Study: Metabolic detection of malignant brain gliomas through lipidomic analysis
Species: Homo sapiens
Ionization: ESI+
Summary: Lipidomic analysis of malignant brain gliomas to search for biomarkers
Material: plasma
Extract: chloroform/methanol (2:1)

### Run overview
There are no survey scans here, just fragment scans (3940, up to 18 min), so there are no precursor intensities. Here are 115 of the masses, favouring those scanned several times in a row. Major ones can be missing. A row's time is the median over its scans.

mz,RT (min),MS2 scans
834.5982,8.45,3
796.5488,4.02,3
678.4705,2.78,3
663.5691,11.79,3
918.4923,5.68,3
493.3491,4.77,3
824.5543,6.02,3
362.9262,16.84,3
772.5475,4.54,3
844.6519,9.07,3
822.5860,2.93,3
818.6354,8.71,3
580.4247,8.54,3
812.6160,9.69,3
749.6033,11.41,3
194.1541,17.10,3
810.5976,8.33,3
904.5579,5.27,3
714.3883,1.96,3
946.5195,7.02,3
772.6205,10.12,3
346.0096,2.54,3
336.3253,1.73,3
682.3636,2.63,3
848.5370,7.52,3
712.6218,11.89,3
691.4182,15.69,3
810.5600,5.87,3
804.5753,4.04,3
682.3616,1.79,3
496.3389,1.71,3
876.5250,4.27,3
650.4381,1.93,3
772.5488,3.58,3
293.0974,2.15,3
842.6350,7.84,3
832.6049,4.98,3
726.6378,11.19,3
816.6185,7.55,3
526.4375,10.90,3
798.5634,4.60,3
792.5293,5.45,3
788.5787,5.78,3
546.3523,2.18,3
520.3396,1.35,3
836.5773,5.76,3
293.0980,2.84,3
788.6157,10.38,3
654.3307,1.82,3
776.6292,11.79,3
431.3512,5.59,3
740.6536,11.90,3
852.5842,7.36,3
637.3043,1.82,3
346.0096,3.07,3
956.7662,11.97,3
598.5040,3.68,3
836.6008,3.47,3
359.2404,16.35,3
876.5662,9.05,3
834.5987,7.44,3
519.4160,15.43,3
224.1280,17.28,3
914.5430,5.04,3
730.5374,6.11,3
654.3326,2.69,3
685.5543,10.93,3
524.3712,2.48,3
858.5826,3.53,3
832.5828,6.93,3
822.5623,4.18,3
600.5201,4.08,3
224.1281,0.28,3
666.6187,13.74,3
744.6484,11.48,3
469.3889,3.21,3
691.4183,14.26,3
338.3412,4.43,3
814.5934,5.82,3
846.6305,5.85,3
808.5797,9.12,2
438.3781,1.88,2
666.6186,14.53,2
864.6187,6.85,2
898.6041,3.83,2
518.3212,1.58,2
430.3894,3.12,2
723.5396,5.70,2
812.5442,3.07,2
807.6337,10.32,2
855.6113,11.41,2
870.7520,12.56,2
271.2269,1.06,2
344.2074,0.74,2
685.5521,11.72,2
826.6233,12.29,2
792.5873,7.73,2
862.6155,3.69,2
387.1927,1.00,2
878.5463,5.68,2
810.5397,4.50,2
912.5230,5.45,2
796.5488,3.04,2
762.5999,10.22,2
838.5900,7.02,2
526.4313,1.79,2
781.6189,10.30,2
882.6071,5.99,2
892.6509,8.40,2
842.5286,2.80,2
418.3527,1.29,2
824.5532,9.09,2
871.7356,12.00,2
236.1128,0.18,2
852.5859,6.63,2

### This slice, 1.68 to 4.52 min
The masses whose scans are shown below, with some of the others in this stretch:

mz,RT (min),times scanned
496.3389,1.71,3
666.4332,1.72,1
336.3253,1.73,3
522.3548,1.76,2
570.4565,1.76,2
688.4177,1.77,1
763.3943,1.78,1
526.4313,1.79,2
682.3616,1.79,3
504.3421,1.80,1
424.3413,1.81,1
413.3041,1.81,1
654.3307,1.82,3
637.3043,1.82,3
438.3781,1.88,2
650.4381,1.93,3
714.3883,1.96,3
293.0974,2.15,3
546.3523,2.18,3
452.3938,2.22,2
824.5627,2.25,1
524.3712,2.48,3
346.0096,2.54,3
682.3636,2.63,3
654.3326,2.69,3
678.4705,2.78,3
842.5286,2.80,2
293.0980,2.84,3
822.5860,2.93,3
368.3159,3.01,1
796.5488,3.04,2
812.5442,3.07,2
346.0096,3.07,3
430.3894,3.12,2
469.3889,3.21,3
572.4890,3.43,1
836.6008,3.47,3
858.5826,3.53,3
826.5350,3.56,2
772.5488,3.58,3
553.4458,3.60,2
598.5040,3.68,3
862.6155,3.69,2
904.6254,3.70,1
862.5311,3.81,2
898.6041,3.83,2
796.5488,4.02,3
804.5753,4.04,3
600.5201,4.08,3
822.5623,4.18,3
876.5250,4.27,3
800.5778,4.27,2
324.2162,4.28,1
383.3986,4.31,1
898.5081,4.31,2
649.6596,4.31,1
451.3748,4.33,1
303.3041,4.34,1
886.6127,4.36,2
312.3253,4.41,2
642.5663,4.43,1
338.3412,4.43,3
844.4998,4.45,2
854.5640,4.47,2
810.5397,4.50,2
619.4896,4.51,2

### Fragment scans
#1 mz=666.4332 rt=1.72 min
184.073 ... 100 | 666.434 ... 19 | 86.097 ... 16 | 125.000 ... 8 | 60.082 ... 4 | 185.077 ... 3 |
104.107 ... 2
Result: Tentatively the lipid PC 25:1;O2 (C33H64NO10P, [M+H]+).
Peak formulas, by exact mass:
  86.097: C5H12N+
  125.000: C2H6O4P+
  666.434: C33H65NO10P+ precursor

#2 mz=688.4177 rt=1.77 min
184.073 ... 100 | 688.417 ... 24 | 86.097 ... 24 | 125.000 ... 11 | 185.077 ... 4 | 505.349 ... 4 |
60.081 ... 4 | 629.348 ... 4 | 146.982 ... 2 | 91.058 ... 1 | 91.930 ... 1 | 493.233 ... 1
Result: Comes out with scan 1, and together they fit one molecule, C33H64NO10P, as [M+H]+ there and [M+Na]+ here. So this ion is probably C33H64NNaO10P+.
Peak formulas, by exact mass:
  86.097: C5H12N+
  688.417: C33H64NNaO10P+ precursor

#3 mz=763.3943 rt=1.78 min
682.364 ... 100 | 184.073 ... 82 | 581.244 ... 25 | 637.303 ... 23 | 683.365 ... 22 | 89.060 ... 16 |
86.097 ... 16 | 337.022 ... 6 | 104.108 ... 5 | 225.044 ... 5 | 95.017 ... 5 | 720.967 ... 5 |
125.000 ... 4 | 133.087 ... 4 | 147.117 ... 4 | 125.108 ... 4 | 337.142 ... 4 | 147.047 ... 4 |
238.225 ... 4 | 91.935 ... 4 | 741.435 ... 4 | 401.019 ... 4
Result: Small ions: 104.108 C5H14NO+, 89.060 C4H9O2+, 86.097 C5H12N+. Often a marker: 89.060 (polyethylene glycol unit); isomers are possible.

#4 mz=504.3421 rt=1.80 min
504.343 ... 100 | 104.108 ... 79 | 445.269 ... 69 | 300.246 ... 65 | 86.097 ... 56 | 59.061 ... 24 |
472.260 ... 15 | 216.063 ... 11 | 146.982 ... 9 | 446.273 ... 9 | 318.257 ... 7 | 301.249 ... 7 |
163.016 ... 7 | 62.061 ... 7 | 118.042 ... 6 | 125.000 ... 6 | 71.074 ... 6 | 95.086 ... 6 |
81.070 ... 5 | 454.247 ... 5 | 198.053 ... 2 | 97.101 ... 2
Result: Tentatively the lipid LPC O-16:0 (C24H52NO6P, [M+Na]+).
Peak formulas, by exact mass:
  62.061: C2H8NO+
  81.070: C6H9+
  86.097: C5H12N+
  95.086: C7H11+
  104.108: C5H14NO+
  146.982: C2H5NaO4P+
  445.269: C21H43NaO6P+
  504.343: C24H52NNaO6P+ precursor

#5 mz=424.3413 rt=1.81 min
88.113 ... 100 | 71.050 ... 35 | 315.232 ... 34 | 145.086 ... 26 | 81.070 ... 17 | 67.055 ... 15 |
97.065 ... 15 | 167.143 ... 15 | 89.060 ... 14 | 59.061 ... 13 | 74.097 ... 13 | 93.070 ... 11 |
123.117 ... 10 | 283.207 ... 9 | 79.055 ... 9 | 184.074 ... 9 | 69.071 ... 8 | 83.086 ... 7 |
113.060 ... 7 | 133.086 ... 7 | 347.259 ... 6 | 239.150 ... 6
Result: Best ion formula, uncertain: C25H46NO4+.
Peak formulas, by exact mass:
  67.055: C5H7+
  69.071: C5H9+
  71.050: C4H7O+
  74.097: C4H12N+
  79.055: C6H7+
  81.070: C6H9+
  83.086: C6H11+
  88.113: C5H14N+
  93.070: C7H9+
  97.065: C6H9O+
  113.060: C6H9O2+
  123.117: C9H15+
  145.086: C7H13O3+
  167.143: C11H19O+
  347.259: C22H35O3+

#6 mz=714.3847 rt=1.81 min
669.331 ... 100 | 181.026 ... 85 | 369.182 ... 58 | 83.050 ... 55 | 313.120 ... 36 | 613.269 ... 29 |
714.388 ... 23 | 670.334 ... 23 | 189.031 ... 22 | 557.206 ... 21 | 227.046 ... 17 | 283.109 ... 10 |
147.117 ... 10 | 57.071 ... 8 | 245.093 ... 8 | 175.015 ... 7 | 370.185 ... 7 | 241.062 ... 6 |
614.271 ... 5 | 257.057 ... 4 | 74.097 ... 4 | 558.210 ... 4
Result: Losses from the precursor: C2H7N to 669.331. Small ions: 147.117 C11H15+, 57.071 C4H9+.

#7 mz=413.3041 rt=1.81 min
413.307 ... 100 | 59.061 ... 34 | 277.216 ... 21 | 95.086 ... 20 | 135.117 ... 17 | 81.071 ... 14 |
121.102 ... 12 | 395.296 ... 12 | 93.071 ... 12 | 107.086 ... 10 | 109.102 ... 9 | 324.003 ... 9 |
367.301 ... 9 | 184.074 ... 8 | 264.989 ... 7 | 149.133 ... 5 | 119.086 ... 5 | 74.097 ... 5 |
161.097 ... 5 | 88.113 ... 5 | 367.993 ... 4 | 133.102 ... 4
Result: Likely formula C27H40O3 ([M+H]+, ion C27H41O3+).
Chance of each structure for C27H40O3 [M+H]+:
  0.15 CC(CCCC(C)C1CCC2C3C=CC4=CC(=O)CCC4(C)C3CCC12C)C(=O)O (in silico)
  0.04 COC(=O)CCCCC(C)C1CCC2C3C=CC4=CC(=O)CCC4(C)C3CCC12C
  0.81 not listed
Peak formulas, by exact mass:
  81.071: C6H9+
  93.071: C7H9+
  95.086: C7H11+
  107.086: C8H11+
  109.102: C8H13+
  119.086: C9H11+
  121.102: C9H13+
  133.102: C10H13+
  135.117: C10H15+
  149.133: C11H17+
  161.097: C11H13O+
  277.216: C18H29O2+
  367.301: C26H39O+
  395.296: C27H39O2+
  413.307: C27H41O3+ precursor

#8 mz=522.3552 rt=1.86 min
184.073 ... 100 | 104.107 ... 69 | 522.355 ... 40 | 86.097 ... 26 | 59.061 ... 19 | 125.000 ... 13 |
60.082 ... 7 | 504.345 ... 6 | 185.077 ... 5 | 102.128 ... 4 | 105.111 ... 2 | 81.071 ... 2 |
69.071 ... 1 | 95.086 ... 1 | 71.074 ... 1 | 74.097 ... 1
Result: lysophosphatidylcholine; LPC 18:1; C26H52NO7P; [M+H]+.
Peak formulas, by exact mass:
  60.082: C3H10N+
  86.097: C5H12N+
  104.107: C5H14NO+
  125.000: C2H6O4P+
  504.345: C26H51NO6P+
  522.355: C26H53NO7P+ precursor

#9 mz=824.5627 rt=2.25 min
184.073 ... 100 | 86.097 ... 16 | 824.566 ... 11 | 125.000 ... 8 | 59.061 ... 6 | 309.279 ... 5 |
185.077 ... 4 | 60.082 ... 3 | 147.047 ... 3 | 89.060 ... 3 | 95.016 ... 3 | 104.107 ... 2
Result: Small ions: 86.097 C5H12N+, 59.061 C2H7N2+.

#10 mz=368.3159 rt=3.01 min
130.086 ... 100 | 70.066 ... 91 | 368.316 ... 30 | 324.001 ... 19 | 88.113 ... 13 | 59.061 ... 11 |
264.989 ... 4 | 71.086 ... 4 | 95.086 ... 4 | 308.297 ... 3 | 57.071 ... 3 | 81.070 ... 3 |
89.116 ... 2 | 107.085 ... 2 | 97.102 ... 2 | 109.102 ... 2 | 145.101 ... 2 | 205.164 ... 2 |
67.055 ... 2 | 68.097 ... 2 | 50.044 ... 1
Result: Best ion formula, uncertain: C22H42NO3+. May be an in-source fragment.
Peak formulas, by exact mass:
  70.066: C4H8N+
  71.086: C5H11+
  88.113: C5H14N+
  130.086: C6H12NO2+
  368.316: C22H42NO3+ precursor

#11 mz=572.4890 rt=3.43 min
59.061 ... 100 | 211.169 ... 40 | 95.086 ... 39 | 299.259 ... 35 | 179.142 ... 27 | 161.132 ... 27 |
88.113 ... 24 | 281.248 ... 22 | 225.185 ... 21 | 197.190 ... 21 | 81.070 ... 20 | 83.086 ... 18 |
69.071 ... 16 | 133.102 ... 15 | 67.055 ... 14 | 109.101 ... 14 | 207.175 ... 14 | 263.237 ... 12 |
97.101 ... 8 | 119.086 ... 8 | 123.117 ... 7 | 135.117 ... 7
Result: Small ions: 135.117 C10H15+, 133.102 C10H13+, 123.117 C9H15+, 119.086 C9H11+, 109.101 C8H13+, 97.101 C7H13+, 95.086 C7H11+, 88.113 C5H14N+, 83.086 C6H11+, 81.070 C6H9+, 69.071 C5H9+, 67.055 C5H7+, 59.061 C2H7N2+.

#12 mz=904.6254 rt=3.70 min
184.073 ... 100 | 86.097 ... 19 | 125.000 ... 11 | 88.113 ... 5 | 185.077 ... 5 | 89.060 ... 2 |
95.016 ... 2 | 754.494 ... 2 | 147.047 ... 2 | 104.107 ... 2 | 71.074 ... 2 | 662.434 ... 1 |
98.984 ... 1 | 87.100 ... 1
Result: Best ion formula, uncertain: C48H91NO12P+.
Peak formulas, by exact mass:
  86.097: C5H12N+
  88.113: C5H14N+
  125.000: C2H6O4P+

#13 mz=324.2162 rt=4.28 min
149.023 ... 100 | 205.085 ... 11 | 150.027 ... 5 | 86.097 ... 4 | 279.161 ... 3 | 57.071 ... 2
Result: Tentatively 2-O-(3-methylbutyl) 1-O-pentyl benzene-1,2-dicarboxylate, CCCCCOC(=O)c1ccccc1C(=O)OCCC(C)C or a related isomer (C18H26O4, [M+NH4]+). Class: Benzene and substituted derivatives.
Peak formulas, by exact mass:
  149.023: C8H5O3+

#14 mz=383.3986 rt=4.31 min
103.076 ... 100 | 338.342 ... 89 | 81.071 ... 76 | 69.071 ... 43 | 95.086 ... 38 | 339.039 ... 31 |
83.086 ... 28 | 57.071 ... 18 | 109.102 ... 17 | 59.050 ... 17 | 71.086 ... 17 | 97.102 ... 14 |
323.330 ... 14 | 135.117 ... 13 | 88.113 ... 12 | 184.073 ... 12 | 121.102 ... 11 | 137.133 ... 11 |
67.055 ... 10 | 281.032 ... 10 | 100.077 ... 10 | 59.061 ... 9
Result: Losses from the precursor: C2H7N to 338.342. Small ions: 137.133 C10H17+, 135.117 C10H15+, 121.102 C9H13+, 109.102 C8H13+, 100.077 C5H10NO+, 97.102 C7H13+, 95.086 C7H11+, 88.113 C5H14N+, 83.086 C6H11+, 81.071 C6H9+, 71.086 C5H11+, 69.071 C5H9+, 67.055 C5H7+, 59.061 C2H7N2+, 59.050 C3H7O+, 57.071 C4H9+.

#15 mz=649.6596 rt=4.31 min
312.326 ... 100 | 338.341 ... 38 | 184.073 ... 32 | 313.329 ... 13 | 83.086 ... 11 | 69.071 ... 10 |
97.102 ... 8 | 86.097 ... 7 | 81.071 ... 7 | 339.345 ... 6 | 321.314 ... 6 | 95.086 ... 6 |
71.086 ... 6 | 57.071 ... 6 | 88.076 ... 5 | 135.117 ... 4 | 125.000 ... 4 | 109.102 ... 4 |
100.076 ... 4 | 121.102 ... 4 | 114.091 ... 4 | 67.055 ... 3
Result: Small ions: 97.102 C7H13+, 95.086 C7H11+, 88.076 C4H10NO+, 86.097 C5H12N+, 83.086 C6H11+, 81.071 C6H9+, 71.086 C5H11+, 69.071 C5H9+, 57.071 C4H9+.

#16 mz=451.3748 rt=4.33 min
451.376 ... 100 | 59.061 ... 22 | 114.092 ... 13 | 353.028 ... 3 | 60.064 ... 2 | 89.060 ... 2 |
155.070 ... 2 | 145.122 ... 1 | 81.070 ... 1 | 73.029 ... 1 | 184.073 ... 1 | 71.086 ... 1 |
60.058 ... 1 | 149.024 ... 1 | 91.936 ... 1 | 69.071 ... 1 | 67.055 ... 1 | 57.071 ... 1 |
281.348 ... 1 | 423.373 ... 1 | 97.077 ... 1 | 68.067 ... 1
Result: Small ions: 89.060 C4H9O2+, 59.061 C2H7N2+.

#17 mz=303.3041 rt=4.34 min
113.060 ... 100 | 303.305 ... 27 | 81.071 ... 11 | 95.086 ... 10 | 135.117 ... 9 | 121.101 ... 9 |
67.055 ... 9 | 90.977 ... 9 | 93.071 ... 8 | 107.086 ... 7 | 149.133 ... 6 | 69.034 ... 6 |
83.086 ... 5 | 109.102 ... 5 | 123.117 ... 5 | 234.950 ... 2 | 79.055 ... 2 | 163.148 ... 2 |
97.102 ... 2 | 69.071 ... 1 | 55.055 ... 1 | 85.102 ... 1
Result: Ion formula C22H39+; adduct and structure open. May be an in-source fragment. Some main peaks are unassigned, so the spectrum may be mixed.

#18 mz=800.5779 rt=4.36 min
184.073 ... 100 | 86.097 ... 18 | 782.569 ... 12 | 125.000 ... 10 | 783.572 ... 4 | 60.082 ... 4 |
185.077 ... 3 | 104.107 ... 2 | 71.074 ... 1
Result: Best ion formula, uncertain: C44H83NO9P+.
Peak formulas, by exact mass:
  86.097: C5H12N+
  125.000: C2H6O4P+
  782.569: C44H81NO8P+

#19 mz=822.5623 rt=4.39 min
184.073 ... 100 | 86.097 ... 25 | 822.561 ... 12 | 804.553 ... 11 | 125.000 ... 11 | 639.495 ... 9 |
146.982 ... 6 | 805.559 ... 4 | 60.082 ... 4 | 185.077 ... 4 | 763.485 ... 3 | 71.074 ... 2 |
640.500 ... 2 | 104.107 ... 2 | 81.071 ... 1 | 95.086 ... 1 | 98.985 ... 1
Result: Best ion formula, uncertain: C44H82NNaO9P+. Class: Glycerophospholipids. This ion alone may not settle the call.
Peak formulas, by exact mass:
  86.097: C5H12N+
  146.982: C2H5NaO4P+
  804.553: C44H80NNaO8P+
  822.561: C44H82NNaO9P+ precursor

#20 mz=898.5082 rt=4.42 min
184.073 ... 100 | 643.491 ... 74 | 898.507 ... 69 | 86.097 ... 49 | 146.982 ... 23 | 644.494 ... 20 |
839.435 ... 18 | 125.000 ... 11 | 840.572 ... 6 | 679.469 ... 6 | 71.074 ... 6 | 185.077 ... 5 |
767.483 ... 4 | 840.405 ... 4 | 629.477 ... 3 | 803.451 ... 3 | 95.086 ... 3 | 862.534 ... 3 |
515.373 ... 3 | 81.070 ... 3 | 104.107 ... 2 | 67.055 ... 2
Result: Losses from the precursor: C3H9N to 839.435. Small ions: 86.097 C5H12N+.

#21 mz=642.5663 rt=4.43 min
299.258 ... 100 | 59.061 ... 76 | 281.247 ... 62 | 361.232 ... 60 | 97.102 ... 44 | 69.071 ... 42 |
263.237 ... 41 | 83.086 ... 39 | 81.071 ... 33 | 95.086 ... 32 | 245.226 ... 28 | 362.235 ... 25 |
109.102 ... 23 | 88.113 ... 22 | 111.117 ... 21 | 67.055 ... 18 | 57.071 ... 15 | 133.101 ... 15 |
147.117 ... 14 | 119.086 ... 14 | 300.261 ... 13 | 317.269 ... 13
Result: Small ions: 147.117 C11H15+, 133.101 C10H13+, 119.086 C9H11+, 111.117 C8H15+, 109.102 C8H13+, 97.102 C7H13+, 95.086 C7H11+, 88.113 C5H14N+, 83.086 C6H11+, 81.071 C6H9+, 69.071 C5H9+, 67.055 C5H7+, 59.061 C2H7N2+, 57.071 C4H9+.

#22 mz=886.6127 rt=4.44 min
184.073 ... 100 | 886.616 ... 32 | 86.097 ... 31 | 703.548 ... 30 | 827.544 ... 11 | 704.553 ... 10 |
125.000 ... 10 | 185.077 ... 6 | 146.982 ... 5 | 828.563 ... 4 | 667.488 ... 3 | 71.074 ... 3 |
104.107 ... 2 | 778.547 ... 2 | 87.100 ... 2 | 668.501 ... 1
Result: Losses from the precursor: C3H9N to 827.544. Small ions: 86.097 C5H12N+.

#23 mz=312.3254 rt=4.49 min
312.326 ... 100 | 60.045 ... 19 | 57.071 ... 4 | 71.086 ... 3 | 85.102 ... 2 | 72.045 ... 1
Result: Tentatively N-octadecylacetamide, CCCCCCCCCCCCCCCCCCNC(C)=O or a related isomer (C20H41NO, [M+H]+).
Peak formulas, by exact mass:
  57.071: C4H9+
  60.045: C2H6NO+
  71.086: C5H11+
  85.102: C6H13+
  312.326: C20H42NO+ precursor

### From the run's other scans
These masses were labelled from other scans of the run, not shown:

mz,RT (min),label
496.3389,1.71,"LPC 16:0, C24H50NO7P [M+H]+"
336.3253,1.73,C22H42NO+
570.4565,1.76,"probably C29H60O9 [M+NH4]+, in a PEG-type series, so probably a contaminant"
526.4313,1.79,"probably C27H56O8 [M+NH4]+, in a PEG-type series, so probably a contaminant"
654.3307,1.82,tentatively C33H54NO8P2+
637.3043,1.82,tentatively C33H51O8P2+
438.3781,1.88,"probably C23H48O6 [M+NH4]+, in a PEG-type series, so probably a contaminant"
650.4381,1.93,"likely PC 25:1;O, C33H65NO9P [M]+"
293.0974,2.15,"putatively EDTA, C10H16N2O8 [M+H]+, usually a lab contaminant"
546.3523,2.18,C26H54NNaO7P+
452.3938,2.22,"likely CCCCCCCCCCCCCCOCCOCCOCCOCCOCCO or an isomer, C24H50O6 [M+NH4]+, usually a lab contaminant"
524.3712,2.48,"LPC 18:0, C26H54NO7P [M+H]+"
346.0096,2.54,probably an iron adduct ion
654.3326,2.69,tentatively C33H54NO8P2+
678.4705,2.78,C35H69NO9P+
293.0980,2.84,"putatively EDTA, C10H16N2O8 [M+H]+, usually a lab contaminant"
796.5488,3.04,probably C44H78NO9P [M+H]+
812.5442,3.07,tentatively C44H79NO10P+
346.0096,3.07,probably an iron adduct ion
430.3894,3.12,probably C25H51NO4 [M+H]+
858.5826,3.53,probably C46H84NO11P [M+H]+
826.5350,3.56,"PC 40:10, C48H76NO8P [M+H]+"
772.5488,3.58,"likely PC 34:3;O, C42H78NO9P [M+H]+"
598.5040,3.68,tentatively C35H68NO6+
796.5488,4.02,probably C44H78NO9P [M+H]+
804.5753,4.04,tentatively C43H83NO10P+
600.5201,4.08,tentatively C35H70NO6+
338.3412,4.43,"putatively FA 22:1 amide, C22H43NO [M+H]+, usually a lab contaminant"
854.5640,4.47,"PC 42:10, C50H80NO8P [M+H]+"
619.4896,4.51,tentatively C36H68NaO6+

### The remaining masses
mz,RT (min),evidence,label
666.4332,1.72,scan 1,"tentatively PC 25:1;O2, C33H64NO10P [M+H]+"
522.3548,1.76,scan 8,"LPC 18:1, C26H52NO7P [M+H]+"
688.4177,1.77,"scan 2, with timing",probably [M+Na]+ of the molecule that gives 666.4332 (tentatively PC 25:1;O2)
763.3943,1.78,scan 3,no label
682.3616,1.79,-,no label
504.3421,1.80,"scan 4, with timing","tentatively LPC O-16:0, C24H52NO6P [M+Na]+, though it may just be [M+H-H2O]+ of the molecule that gives 522.3548 (LPC 18:1)"
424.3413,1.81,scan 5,tentatively C25H46NO4+
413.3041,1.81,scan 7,probably C27H40O3 [M+H]+
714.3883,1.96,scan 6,no label
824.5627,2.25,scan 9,no label
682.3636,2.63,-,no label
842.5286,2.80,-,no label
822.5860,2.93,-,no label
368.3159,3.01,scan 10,tentatively C22H42NO3+
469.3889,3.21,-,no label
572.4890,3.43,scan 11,no label
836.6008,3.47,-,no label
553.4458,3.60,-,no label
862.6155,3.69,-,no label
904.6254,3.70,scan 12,tentatively C48H91NO12P+
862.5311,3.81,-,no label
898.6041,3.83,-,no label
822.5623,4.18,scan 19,tentatively C44H82NNaO9P+
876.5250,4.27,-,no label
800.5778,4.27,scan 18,tentatively C44H83NO9P+
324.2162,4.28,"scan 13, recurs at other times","tentatively 2-O-(3-methylbutyl) 1-O-pentyl benzene-1,2-dicarboxylate or an isomer, C18H26O4 [M+NH4]+, usually a lab contaminant (perhaps background, or a peak's tail)"
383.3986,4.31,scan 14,no label
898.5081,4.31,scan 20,no label
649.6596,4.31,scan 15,no label
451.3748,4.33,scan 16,no label
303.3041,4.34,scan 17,probably C22H39+ (the spectrum may be mixed)
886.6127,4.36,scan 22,no label
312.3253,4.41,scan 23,"tentatively N-octadecylacetamide or an isomer, C20H41NO [M+H]+"
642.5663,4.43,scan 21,no label
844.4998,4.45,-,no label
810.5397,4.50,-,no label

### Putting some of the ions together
- At 1.72 min, 2 masses probably come from one molecule, tentatively PC 25:1;O2 (C33H64NO10P): 666.4332 [M+H]+ and 688.4177 [M+Na]+.